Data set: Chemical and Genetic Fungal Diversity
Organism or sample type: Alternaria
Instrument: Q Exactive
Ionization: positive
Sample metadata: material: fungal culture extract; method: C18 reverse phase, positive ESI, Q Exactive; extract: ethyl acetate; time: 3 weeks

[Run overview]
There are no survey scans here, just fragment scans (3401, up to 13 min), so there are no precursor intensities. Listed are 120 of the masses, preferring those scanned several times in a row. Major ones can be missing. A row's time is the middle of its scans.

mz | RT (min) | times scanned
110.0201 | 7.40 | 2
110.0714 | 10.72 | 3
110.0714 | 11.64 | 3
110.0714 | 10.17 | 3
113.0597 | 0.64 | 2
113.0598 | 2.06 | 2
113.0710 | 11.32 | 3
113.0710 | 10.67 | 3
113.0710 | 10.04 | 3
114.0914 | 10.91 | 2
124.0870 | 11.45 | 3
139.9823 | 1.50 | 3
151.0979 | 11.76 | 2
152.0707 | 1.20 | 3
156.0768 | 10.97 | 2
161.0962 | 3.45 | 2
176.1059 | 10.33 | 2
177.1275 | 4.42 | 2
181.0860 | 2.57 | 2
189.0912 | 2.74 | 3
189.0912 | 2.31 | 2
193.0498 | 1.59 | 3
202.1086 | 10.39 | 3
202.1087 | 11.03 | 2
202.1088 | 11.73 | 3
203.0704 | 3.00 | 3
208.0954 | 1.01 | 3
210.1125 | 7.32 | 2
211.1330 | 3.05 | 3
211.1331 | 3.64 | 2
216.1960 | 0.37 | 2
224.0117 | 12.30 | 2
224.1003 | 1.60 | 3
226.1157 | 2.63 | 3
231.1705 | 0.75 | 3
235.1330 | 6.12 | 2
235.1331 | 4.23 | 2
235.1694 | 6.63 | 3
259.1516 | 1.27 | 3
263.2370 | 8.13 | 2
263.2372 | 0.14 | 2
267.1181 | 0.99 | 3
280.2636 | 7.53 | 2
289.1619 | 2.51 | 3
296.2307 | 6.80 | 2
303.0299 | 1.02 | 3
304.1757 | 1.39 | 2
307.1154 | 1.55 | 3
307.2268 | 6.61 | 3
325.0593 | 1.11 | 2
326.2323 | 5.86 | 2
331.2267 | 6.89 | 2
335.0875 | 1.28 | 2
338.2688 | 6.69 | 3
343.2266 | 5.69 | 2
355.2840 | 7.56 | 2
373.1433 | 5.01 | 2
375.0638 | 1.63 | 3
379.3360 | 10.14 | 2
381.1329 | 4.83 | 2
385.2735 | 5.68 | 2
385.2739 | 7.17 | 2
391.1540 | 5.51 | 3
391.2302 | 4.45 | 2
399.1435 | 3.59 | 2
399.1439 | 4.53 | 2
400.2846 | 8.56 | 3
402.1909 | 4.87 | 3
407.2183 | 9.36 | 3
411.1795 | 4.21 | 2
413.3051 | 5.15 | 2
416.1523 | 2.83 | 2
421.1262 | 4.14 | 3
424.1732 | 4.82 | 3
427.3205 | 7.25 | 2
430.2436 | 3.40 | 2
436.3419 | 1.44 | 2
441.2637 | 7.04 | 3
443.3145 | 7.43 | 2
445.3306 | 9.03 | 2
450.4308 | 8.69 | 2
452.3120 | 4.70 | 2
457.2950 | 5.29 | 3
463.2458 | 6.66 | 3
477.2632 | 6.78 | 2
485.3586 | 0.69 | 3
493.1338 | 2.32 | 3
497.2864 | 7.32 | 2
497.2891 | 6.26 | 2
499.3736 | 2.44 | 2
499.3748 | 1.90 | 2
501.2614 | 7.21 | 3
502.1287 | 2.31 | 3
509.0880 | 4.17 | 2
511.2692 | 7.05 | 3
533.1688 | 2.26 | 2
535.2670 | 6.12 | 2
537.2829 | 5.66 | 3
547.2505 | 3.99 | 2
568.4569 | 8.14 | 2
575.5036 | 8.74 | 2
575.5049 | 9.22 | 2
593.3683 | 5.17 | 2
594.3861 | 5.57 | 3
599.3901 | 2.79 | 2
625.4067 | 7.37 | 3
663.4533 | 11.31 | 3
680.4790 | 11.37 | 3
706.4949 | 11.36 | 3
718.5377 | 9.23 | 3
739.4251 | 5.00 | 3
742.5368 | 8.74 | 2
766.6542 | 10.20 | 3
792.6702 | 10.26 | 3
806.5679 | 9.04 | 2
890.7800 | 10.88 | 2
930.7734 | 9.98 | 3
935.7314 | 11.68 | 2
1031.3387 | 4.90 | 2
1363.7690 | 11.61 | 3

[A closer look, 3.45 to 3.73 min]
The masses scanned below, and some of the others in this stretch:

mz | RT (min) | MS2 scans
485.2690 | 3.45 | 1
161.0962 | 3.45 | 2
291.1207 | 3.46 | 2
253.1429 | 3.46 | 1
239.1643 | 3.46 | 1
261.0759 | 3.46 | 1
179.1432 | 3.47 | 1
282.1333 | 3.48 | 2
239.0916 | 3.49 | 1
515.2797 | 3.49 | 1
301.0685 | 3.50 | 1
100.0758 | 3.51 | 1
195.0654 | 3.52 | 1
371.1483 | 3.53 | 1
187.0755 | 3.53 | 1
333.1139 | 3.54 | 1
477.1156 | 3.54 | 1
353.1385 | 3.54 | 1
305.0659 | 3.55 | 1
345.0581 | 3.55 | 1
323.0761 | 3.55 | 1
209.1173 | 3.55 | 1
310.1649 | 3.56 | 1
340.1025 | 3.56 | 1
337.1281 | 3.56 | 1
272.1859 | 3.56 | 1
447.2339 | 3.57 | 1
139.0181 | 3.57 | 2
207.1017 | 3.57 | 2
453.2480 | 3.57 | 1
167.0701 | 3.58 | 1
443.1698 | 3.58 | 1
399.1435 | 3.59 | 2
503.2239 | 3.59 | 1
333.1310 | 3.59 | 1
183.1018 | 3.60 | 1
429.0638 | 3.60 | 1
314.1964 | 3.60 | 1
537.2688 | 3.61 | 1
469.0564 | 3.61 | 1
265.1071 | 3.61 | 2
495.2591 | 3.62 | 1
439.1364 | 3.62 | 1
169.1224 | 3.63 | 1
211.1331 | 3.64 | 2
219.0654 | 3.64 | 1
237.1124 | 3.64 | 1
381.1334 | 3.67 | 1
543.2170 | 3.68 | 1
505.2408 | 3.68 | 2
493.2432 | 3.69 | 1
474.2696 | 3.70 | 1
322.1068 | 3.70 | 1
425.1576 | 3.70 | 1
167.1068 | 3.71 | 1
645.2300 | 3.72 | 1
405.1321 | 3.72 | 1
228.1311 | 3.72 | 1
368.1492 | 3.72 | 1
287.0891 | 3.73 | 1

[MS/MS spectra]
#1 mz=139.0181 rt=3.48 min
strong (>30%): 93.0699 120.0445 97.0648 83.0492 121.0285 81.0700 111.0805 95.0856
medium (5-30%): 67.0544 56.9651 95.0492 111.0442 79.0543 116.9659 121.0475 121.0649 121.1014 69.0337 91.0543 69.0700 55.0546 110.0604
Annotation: No formula scored well. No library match.

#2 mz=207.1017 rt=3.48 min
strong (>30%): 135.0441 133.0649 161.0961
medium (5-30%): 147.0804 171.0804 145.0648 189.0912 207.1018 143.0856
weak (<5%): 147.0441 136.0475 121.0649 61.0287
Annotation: Ion formula C12H15O3+; adduct and structure open. (p = 1.00).
Peaks:
  m/z 61.0287 C2H5O2+
  m/z 121.0649 C8H9O+ (loss of C4H6O2)
  m/z 133.0649 C9H9O+ (loss of C3H6O2)
  m/z 135.0441 C8H7O2+ (loss of C4H8O)
  m/z 143.0856 C11H11+ (loss of CH2O2 + H2O)
  m/z 145.0648 C10H9O+ (loss of C2H6O2)
  m/z 147.0441 C9H7O2+ (loss of C3H8O)
  m/z 147.0804 C10H11O+ (loss of C2H4O2)
  m/z 161.0961 C11H13O+ (loss of CH2O2)
  m/z 171.0804 C12H11O+ (loss of 2 H2O)
  m/z 189.0912 C12H13O2+ (loss of H2O)
  m/z 207.1018 C12H15O3+ precursor

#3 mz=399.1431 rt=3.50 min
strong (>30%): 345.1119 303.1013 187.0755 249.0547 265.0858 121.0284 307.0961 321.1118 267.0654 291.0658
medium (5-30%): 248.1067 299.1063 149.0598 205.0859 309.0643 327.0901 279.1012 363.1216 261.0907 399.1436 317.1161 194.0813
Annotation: Ion C22H23O7+, likely [M+H]+ of C22H22O7; structure open. (p = 0.92).
Peaks:
  m/z 121.0284 C7H5O2+
  m/z 149.0598 C9H9O2+
  m/z 187.0755 C12H11O2+
  m/z 205.0859 C12H13O3+
  m/z 249.0547 C16H9O3+
  m/z 261.0907 C18H13O2+
  m/z 265.0858 C17H13O3+
  m/z 267.0654 C16H11O4+
  m/z 279.1012 C18H15O3+
  m/z 299.1063 C21H15O2+
  m/z 303.1013 C20H15O3+
  m/z 307.0961 C19H15O4+ (loss of C3H8O3)
  m/z 321.1118 C20H17O4+ (loss of C2H6O3)
  m/z 345.1119 C22H17O4+ (loss of 3 H2O)
  m/z 363.1216 C22H19O5+ (loss of 2 H2O)
  m/z 399.1436 C22H23O7+ precursor

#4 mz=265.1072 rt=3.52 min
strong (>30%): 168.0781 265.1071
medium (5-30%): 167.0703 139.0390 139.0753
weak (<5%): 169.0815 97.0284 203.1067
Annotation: Ion formula C14H17O5+; adduct and structure open. (p = 0.99). Class: Pyrans.
Peaks:
  m/z 97.0284 C5H5O2+
  m/z 139.0390 C7H7O3+
  m/z 139.0753 C8H11O2+
  m/z 167.0703 C9H11O3+ (loss of C5H6O2)
  m/z 168.0781 C9H12O3+•
  m/z 203.1067 C13H15O2+ (loss of CH2O3)
  m/z 265.1071 C14H17O5+ precursor

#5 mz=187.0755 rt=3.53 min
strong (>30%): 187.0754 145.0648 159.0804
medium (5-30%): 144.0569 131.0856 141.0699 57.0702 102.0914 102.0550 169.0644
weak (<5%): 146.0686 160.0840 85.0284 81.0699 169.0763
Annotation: Ion formula C12H11O2+; adduct and structure open. Possibly formed in the source. (p = 1.00).
Peaks:
  m/z 85.0284 C4H5O2+
  m/z 131.0856 C10H11+ (loss of C2O2)
  m/z 141.0699 C11H9+ (loss of CH2O2)
  m/z 144.0569 C10H8O+•
  m/z 145.0648 C10H9O+ (loss of C2H2O)
  m/z 159.0804 C11H11O+ (loss of CO)
  m/z 169.0644 C12H9O+ (loss of H2O)
  m/z 187.0754 C12H11O2+ precursor

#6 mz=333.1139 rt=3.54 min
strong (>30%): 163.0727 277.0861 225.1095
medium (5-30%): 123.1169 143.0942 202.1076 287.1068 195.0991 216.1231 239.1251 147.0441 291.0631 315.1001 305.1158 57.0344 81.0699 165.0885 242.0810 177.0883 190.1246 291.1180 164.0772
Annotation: Low-mass fragments fit 123.1169 C9H15+, 81.0699 C6H9+. No formula scored well. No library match.

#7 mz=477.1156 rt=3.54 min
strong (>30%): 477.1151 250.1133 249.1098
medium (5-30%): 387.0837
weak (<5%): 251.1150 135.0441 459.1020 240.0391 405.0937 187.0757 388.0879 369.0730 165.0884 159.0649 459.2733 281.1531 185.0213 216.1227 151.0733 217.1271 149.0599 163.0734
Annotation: Best ion formula, uncertain: C22H22F5O4S+. (p = 0.57).
Peaks:
  m/z 135.0441 C8H7O2+
  m/z 149.0599 C9H9O2+
  m/z 151.0733 C7H10F3+
  m/z 159.0649 C7H11O4+
  m/z 163.0734 C8H10F3+
  m/z 165.0884 C8H12F3+
  m/z 185.0213 C9H4F3O+
  m/z 249.1098 C12H16F3O2+
  m/z 369.0730 C19H14F5S+
  m/z 477.1151 C22H22F5O4S+ precursor
Ranked candidates for C22H21F5O4S [M+H]+:
  CC1(CO)CCCC2(S(=O)(=O)c3ccc(C(F)(F)F)cc3)c3c(F)ccc(F)c3OCC12, p=0.14
  CCC1C(O)CCC2(S(=O)(=O)c3ccc(C(F)(F)F)cc3)c3c(F)ccc(F)c3OCC12, p=0.07
  O=S(=O)(c1ccc(C(F)(F)F)cc1)C12CCCC(CCO)C1COc1c(F)ccc(F)c12, p=0.05
  O=S(=O)(c1ccc(C(F)(F)F)cc1)C12CCC(CCO)CC1COc1c(F)ccc(F)c12, p=0.03
  other, p=0.71

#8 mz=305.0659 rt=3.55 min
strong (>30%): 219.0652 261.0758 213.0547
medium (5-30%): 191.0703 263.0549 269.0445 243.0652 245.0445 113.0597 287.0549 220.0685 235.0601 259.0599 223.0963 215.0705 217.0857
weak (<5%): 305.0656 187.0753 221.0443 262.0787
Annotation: Ion formula C15H13O7+; adduct and structure open. (p = 1.00).
Peaks:
  m/z 187.0753 C12H11O2+
  m/z 191.0703 C11H11O3+
  m/z 213.0547 C13H9O3+ (loss of C2H4O4)
  m/z 215.0705 C13H11O3+ (loss of C2H2O4)
  m/z 217.0857 C13H13O3+ (loss of C2O4)
  m/z 219.0652 C12H11O4+ (loss of C3H2O3)
  m/z 221.0443 C11H9O5+ (loss of C4H4O2)
  m/z 235.0601 C12H11O5+ (loss of C3H2O2)
  m/z 243.0652 C14H11O4+ (loss of CH2O3)
  m/z 245.0445 C13H9O5+ (loss of C2H4O2)
  m/z 259.0599 C14H11O5+ (loss of CH2O2)
  m/z 261.0758 C14H13O5+ (loss of CO2)
  m/z 263.0549 C13H11O6+ (loss of C2H2O)
  m/z 269.0445 C15H9O5+ (loss of 2 H2O)
  m/z 287.0549 C15H11O6+ (loss of H2O)
  m/z 305.0656 C15H13O7+ precursor

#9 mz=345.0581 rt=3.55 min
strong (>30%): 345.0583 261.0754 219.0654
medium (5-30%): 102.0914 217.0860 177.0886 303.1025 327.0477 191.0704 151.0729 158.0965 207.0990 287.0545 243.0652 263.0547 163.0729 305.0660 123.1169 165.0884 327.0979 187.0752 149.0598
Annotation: Best ion formula, uncertain: C15H14NaO8+. A better scan would help confirm this. (p = 0.79).
Peaks:
  m/z 149.0598 C9H9O2+
  m/z 187.0752 C12H11O2+
  m/z 191.0704 C11H11O3+
  m/z 217.0860 C13H13O3+
  m/z 219.0654 C12H11O4+
  m/z 243.0652 C14H11O4+
  m/z 261.0754 C14H13O5+ (loss of CHNaO3)
  m/z 263.0547 C13H11O6+ (loss of C2H3NaO2)
  m/z 287.0545 C15H11O6+
  m/z 305.0660 C15H13O7+ (loss of HNaO)
  m/z 327.0477 C15H12NaO7+ (loss of H2O)
  m/z 345.0583 C15H14NaO8+ precursor
Ranked candidates for C15H14O8 [M+Na]+:
  COc1cc(O)c(C(=O)O)c(C2=CC(=O)OC2(C)CC(=O)O)c1, p=0.19
  Altenuic acid IV, COc1cc(O)c(C(=O)O)c(C(=CC(=O)O)C(C)=CC(=O)O)c1, p=0.09
  other, p=0.72

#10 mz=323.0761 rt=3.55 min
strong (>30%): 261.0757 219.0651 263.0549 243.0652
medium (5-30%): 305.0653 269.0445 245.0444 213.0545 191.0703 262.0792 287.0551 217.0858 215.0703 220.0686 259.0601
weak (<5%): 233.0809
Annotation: Ion C15H15O8+, likely [M+H]+ of C15H14O8; structure open. (p = 0.99).
Peaks:
  m/z 191.0703 C11H11O3+
  m/z 213.0545 C13H9O3+
  m/z 215.0703 C13H11O3+
  m/z 217.0858 C13H13O3+
  m/z 219.0651 C12H11O4+
  m/z 233.0809 C13H13O4+ (loss of C2H2O4)
  m/z 243.0652 C14H11O4+ (loss of CH4O4)
  m/z 245.0444 C13H9O5+ (loss of C2H6O3)
  m/z 259.0601 C14H11O5+ (loss of CH2O2 + H2O)
  m/z 261.0757 C14H13O5+ (loss of CH2O3)
  m/z 263.0549 C13H11O6+ (loss of C2H4O2)
  m/z 269.0445 C15H9O5+ (loss of 3 H2O)
  m/z 287.0551 C15H11O6+ (loss of 2 H2O)
  m/z 305.0653 C15H13O7+ (loss of H2O)
Ranked candidates for C15H14O8 [M+H]+:
  COc1cc(O)c(C(=O)O)c(C2=CC(=O)OC2(C)CC(=O)O)c1, p=0.32
  COc1cc(O)c2c(c1)C1(CC(=O)O)OC(=O)CC1(C)OC2=O, p=0.08
  COc1cc(O)c2c(c1)C(=CC(=O)O)C(C)(CC(=O)O)OC2=O, p=0.06
  other, p=0.54

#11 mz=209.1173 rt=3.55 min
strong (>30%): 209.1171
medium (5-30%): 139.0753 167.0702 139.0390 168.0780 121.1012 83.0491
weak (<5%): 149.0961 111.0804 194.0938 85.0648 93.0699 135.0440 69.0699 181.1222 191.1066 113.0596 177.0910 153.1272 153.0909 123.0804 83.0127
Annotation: Ion formula C12H17O3+; adduct and structure open. (p = 1.00). Class: Pyrans. Possibly formed in the source.
Peaks:
  m/z 69.0699 C5H9+
  m/z 83.0127 C4H3O2+
  m/z 83.0491 C5H7O+
  m/z 85.0648 C5H9O+
  m/z 93.0699 C7H9+
  m/z 111.0804 C7H11O+ (loss of C5H6O2)
  m/z 113.0596 C6H9O2+ (loss of C6H8O)
  m/z 121.1012 C9H13+ (loss of C3H4O3)
  m/z 123.0804 C8H11O+ (loss of C4H6O2)
  m/z 135.0440 C8H7O2+ (loss of C4H10O)
  m/z 139.0390 C7H7O3+ (loss of C5H10)
  m/z 139.0753 C8H11O2+ (loss of C4H6O)
  m/z 149.0961 C10H13O+ (loss of C2H4O2)
  m/z 153.0909 C9H13O2+ (loss of C3H4O)
  m/z 153.1272 C10H17O+ (loss of C2O2)
  m/z 167.0702 C9H11O3+ (loss of C3H6)
  m/z 168.0780 C9H12O3+•
  m/z 177.0910 C11H13O2+ (loss of CH4O)
  m/z 181.1222 C11H17O2+ (loss of CO)
  m/z 191.1066 C12H15O2+ (loss of H2O)
  m/z 194.0938 C11H14O3+•
  m/z 209.1171 C12H17O3+ precursor

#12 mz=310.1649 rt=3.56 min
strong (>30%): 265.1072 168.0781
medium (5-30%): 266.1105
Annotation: Ion C16H24NO5+, likely [M+NH4]+ of C16H20O5; structure open. (p = 0.86).
Peaks:
  m/z 168.0781 C9H12O3+•
  m/z 265.1072 C14H17O5+ (loss of C2H7N)

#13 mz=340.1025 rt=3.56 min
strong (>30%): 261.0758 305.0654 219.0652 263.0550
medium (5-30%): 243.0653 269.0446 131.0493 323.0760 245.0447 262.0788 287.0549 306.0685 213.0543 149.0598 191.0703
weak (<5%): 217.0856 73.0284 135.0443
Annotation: Comes out with scan 10, and together they fit one molecule, C15H14O8, as [M+H]+ there and [M+NH4]+ here. That would make the ion C15H18NO8+.
Peaks:
  m/z 73.0284 C3H5O2+
  m/z 131.0493 C9H7O+
  m/z 135.0443 C8H7O2+
  m/z 149.0598 C9H9O2+
  m/z 191.0703 C11H11O3+
  m/z 213.0543 C13H9O3+
  m/z 217.0856 C13H13O3+
  m/z 219.0652 C12H11O4+
  m/z 243.0653 C14H11O4+
  m/z 245.0447 C13H9O5+
  m/z 261.0758 C14H13O5+ (loss of CH5NO3)
  m/z 263.0550 C13H11O6+ (loss of C2H7NO2)
  m/z 269.0446 C15H9O5+
  m/z 287.0549 C15H11O6+ (loss of 2 H2O + NH3)
  m/z 305.0654 C15H13O7+ (loss of H2O + NH3)
  m/z 323.0760 C15H15O8+ (loss of NH3)

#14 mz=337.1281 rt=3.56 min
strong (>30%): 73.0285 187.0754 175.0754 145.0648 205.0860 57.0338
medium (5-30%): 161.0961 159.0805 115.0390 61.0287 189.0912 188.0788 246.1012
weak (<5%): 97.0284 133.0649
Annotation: Ion formula C17H21O7+; adduct and structure open. (p = 1.00).
Peaks:
  m/z 57.0338 C3H5O+
  m/z 61.0287 C2H5O2+
  m/z 73.0285 C3H5O2+
  m/z 97.0284 C5H5O2+
  m/z 115.0390 C5H7O3+
  m/z 133.0649 C9H9O+
  m/z 145.0648 C10H9O+
  m/z 159.0805 C11H11O+
  m/z 161.0961 C11H13O+
  m/z 175.0754 C11H11O2+
  m/z 187.0754 C12H11O2+
  m/z 189.0912 C12H13O2+
  m/z 205.0860 C12H13O3+

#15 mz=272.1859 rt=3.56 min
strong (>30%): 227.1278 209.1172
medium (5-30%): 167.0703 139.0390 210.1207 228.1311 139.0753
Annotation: Ion C14H26NO4+, likely [M+NH4]+ of C14H22O4; structure open. (p = 0.95).
Peaks:
  m/z 139.0390 C7H7O3+
  m/z 139.0753 C8H11O2+
  m/z 209.1172 C12H17O3+
  m/z 227.1278 C12H19O4+ (loss of C2H7N)

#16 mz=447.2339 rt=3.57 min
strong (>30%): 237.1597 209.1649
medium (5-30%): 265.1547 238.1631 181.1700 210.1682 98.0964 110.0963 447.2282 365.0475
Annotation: Tentative formulas, best first: C20H35N2O9+, score 0.60. If C20H35N2O9+: fragment formulas: 265.1547 C14H21N2O3+, 237.1597 C13H21N2O2+, 209.1649 C12H21N2O+, 181.1700 C11H21N2+, 110.0963 C7H12N+, 98.0964 C6H12N+. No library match.

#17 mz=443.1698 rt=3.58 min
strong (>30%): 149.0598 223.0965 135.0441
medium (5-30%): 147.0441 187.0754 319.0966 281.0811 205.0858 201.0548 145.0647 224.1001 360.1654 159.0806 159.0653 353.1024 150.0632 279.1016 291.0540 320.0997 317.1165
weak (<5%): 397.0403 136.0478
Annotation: Best ion formula, uncertain: C24H27O8+. (p = 0.76).
Peaks:
  m/z 135.0441 C8H7O2+
  m/z 145.0647 C10H9O+
  m/z 147.0441 C9H7O2+
  m/z 149.0598 C9H9O2+
  m/z 159.0653 C7H11O4+
  m/z 159.0806 C11H11O+
  m/z 187.0754 C12H11O2+
  m/z 201.0548 C12H9O3+
  m/z 205.0858 C12H13O3+
  m/z 223.0965 C12H15O4+
  m/z 279.1016 C18H15O3+
  m/z 281.0811 C17H13O4+
  m/z 317.1165 C21H17O3+
  m/z 353.1024 C20H17O6+ (loss of C4H10O2)

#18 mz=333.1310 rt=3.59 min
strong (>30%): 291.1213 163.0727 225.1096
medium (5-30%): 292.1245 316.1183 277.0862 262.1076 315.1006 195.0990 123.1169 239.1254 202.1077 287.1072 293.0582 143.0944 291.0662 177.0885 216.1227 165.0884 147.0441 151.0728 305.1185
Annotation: Best ion formula, uncertain: C16H22NaO6+. (p = 0.86).
Peaks:
  m/z 123.1169 C9H15+
  m/z 147.0441 C9H7O2+
  m/z 151.0728 C7H12NaO2+
  m/z 163.0727 C8H12NaO2+
  m/z 165.0884 C8H14NaO2+
  m/z 177.0885 C9H14NaO2+
  m/z 195.0990 C9H16NaO3+
  m/z 225.1096 C10H18NaO4+
  m/z 291.1213 C14H20NaO5+ (loss of C2H2O)
Ranked candidates for C16H22O6 [M+Na]+:
  trepibutone, CCOc1cc(OCC)c(C(=O)CCC(=O)O)cc1OCC, p=0.10
  other, p=0.90

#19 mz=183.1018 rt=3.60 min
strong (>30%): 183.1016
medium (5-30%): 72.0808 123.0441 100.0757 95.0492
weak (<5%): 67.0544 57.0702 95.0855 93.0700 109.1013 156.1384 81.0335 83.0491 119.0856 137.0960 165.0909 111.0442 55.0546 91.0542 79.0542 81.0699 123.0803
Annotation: Ion formula C10H15O3+; adduct and structure open. (p = 0.98).
Peaks:
  m/z 55.0546 C4H7+
  m/z 57.0702 C4H9+
  m/z 67.0544 C5H7+
  m/z 79.0542 C6H7+
  m/z 81.0335 C5H5O+
  m/z 81.0699 C6H9+
  m/z 83.0491 C5H7O+
  m/z 91.0542 C7H7+ (loss of C3H8O3)
  m/z 93.0700 C7H9+ (loss of C3H6O3)
  m/z 95.0492 C6H7O+ (loss of C4H8O2)
  m/z 95.0855 C7H11+ (loss of C3H4O3)
  m/z 109.1013 C8H13+ (loss of C2H2O3)
  m/z 111.0442 C6H7O2+ (loss of C4H8O)
  m/z 119.0856 C9H11+ (loss of CH2O2 + H2O)
  m/z 123.0441 C7H7O2+ (loss of C3H8O)
  m/z 123.0803 C8H11O+ (loss of C2H4O2)
  m/z 137.0960 C9H13O+ (loss of CH2O2)
  m/z 165.0909 C10H13O2+ (loss of H2O)
  m/z 183.1016 C10H15O3+ precursor

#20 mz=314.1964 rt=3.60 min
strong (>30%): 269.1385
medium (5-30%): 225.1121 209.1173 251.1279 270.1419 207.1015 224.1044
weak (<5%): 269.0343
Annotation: Ion formula C16H28NO5+; adduct and structure open. (p = 0.96).
Peaks:
  m/z 209.1173 C12H17O3+
  m/z 225.1121 C12H17O4+ (loss of C4H11NO)
  m/z 251.1279 C14H19O4+
  m/z 269.1385 C14H21O5+ (loss of C2H7N)

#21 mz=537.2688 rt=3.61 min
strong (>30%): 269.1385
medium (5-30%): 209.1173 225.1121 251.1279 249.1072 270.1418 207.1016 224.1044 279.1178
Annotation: Ion formula C28H41O10+; adduct and structure open. (p = 0.99). Class: Pyrans.
Peaks:
  m/z 207.1016 C12H15O3+
  m/z 209.1173 C12H17O3+
  m/z 225.1121 C12H17O4+
  m/z 251.1279 C14H19O4+
  m/z 269.1385 C14H21O5+
  m/z 279.1178 C22H15+

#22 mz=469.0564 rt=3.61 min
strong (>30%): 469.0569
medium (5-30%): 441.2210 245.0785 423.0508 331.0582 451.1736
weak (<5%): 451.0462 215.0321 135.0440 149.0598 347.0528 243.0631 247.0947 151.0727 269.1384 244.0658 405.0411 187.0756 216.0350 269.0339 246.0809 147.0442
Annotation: Precursor loses H2O to 451.0462, CH2O2 to 423.0508, CH2O2 + H2O to 405.0411. No formula scored well. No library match.

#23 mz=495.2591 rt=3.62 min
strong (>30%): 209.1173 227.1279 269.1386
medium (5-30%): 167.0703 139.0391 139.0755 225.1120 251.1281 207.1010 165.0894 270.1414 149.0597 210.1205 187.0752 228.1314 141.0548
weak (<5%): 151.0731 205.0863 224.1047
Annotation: Low-mass fragments fit 141.0548 C7H9O3+, 139.0755 C8H11O2+, 139.0391 C7H7O3+. No formula scored well. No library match.

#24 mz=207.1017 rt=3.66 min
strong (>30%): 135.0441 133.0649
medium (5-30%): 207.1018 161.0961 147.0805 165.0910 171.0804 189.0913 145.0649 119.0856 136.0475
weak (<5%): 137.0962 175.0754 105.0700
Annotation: Ion formula C12H15O3+; adduct and structure open. (p = 1.00).
Peaks:
  m/z 105.0700 C8H9+
  m/z 119.0856 C9H11+ (loss of C3H4O3)
  m/z 133.0649 C9H9O+ (loss of C3H6O2)
  m/z 135.0441 C8H7O2+ (loss of C4H8O)
  m/z 137.0962 C9H13O+ (loss of C3H2O2)
  m/z 145.0649 C10H9O+ (loss of C2H6O2)
  m/z 147.0805 C10H11O+ (loss of C2H4O2)
  m/z 161.0961 C11H13O+ (loss of CH2O2)
  m/z 165.0910 C10H13O2+ (loss of C2H2O)
  m/z 171.0804 C12H11O+ (loss of 2 H2O)
  m/z 175.0754 C11H11O2+ (loss of CH4O)
  m/z 189.0913 C12H13O2+ (loss of H2O)
  m/z 207.1018 C12H15O3+ precursor

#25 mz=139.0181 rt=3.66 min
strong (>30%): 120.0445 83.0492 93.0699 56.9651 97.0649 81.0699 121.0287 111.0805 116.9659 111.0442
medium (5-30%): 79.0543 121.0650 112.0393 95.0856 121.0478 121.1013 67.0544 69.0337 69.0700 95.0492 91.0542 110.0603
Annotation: No formula scored well. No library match.

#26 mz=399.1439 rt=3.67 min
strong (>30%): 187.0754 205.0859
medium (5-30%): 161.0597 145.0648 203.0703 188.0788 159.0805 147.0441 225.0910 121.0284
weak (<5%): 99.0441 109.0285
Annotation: Ion C22H23O7+, likely [M+H]+ of C22H22O7; structure open. (p = 0.94).
Peaks:
  m/z 99.0441 C5H7O2+
  m/z 109.0285 C6H5O2+
  m/z 121.0284 C7H5O2+
  m/z 145.0648 C10H9O+
  m/z 147.0441 C9H7O2+
  m/z 159.0805 C11H11O+
  m/z 161.0597 C10H9O2+
  m/z 187.0754 C12H11O2+
  m/z 203.0703 C12H11O3+
  m/z 205.0859 C12H13O3+
  m/z 225.0910 C15H13O2+

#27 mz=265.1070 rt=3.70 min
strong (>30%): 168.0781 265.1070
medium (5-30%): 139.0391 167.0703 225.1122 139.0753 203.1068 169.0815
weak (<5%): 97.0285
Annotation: Ion formula C14H17O5+; adduct and structure open. (p = 0.99). Class: Pyrans.
Peaks:
  m/z 97.0285 C5H5O2+
  m/z 139.0391 C7H7O3+
  m/z 139.0753 C8H11O2+
  m/z 167.0703 C9H11O3+ (loss of C5H6O2)
  m/z 168.0781 C9H12O3+•
  m/z 203.1068 C13H15O2+ (loss of CH2O3)
  m/z 265.1070 C14H17O5+ precursor

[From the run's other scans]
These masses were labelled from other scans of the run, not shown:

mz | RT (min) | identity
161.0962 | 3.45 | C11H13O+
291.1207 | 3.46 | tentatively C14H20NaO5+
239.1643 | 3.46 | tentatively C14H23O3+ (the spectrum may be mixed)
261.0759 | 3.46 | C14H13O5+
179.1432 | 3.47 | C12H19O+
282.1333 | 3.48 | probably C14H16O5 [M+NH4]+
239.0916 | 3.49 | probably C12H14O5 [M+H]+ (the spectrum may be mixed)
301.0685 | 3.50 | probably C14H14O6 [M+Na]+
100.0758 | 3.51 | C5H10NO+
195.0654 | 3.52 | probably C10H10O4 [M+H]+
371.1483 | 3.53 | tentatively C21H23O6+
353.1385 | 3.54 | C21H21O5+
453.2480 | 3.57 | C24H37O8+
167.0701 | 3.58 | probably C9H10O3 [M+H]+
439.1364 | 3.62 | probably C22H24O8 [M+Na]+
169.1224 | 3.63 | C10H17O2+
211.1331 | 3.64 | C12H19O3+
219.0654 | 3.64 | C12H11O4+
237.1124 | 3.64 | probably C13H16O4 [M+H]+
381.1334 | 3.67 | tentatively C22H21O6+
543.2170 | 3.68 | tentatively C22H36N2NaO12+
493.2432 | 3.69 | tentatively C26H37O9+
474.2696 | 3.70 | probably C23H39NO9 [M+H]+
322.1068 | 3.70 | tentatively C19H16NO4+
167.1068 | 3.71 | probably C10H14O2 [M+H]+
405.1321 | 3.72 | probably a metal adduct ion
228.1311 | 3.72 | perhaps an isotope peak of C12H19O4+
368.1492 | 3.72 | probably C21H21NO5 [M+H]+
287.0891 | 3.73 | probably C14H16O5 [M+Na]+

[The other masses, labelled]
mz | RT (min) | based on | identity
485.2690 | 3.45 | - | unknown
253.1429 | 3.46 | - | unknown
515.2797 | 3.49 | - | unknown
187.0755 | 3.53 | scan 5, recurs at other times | C12H11O2+ (perhaps background, or a peak's tail)
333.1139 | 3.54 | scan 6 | unknown
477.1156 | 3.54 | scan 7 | tentatively C22H22F5O4S+
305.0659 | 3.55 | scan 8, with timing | probably [M+H-H2O]+ of the molecule that gives 323.0761 (C15H14O8)
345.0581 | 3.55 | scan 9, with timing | probably [M+Na]+ of the molecule that gives 323.0761 (C15H14O8)
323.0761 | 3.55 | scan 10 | probably C15H14O8 [M+H]+
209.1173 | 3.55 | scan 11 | C12H17O3+
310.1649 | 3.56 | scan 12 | probably C16H20O5 [M+NH4]+
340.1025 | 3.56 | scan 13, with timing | probably [M+NH4]+ of the molecule that gives 323.0761 (C15H14O8)
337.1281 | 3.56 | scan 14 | C17H21O7+
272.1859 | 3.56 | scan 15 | probably C14H22O4 [M+NH4]+
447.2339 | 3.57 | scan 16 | unknown
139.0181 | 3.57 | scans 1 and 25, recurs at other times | unknown (perhaps background, or a peak's tail)
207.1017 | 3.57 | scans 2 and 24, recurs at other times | C12H15O3+ (perhaps background, or a peak's tail)
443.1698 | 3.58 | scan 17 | tentatively C24H27O8+
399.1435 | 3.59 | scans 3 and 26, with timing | probably [M+H-H2O]+ of the molecule that gives 439.1364 (C22H24O8)
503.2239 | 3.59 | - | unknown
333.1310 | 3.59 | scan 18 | tentatively C16H22NaO6+
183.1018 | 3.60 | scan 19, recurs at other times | C10H15O3+ (perhaps background, or a peak's tail)
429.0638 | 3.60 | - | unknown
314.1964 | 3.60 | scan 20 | C16H28NO5+
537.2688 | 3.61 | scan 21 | C28H41O10+
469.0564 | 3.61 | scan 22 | unknown
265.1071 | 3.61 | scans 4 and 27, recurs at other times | C14H17O5+ (perhaps background, or a peak's tail)
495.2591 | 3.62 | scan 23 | unknown
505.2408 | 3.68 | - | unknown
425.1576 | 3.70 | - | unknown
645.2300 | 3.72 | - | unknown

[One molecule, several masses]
- At 3.55 min, 4 masses probably come from one molecule, C15H14O8: 323.0761 [M+H]+, 345.0581 [M+Na]+, 340.1025 [M+NH4]+ and 305.0659 [M+H-H2O]+.
- At 3.62 min, 2 masses probably come from one molecule, C22H24O8: 439.1364 [M+Na]+ and 399.1435 [M+H-H2O]+.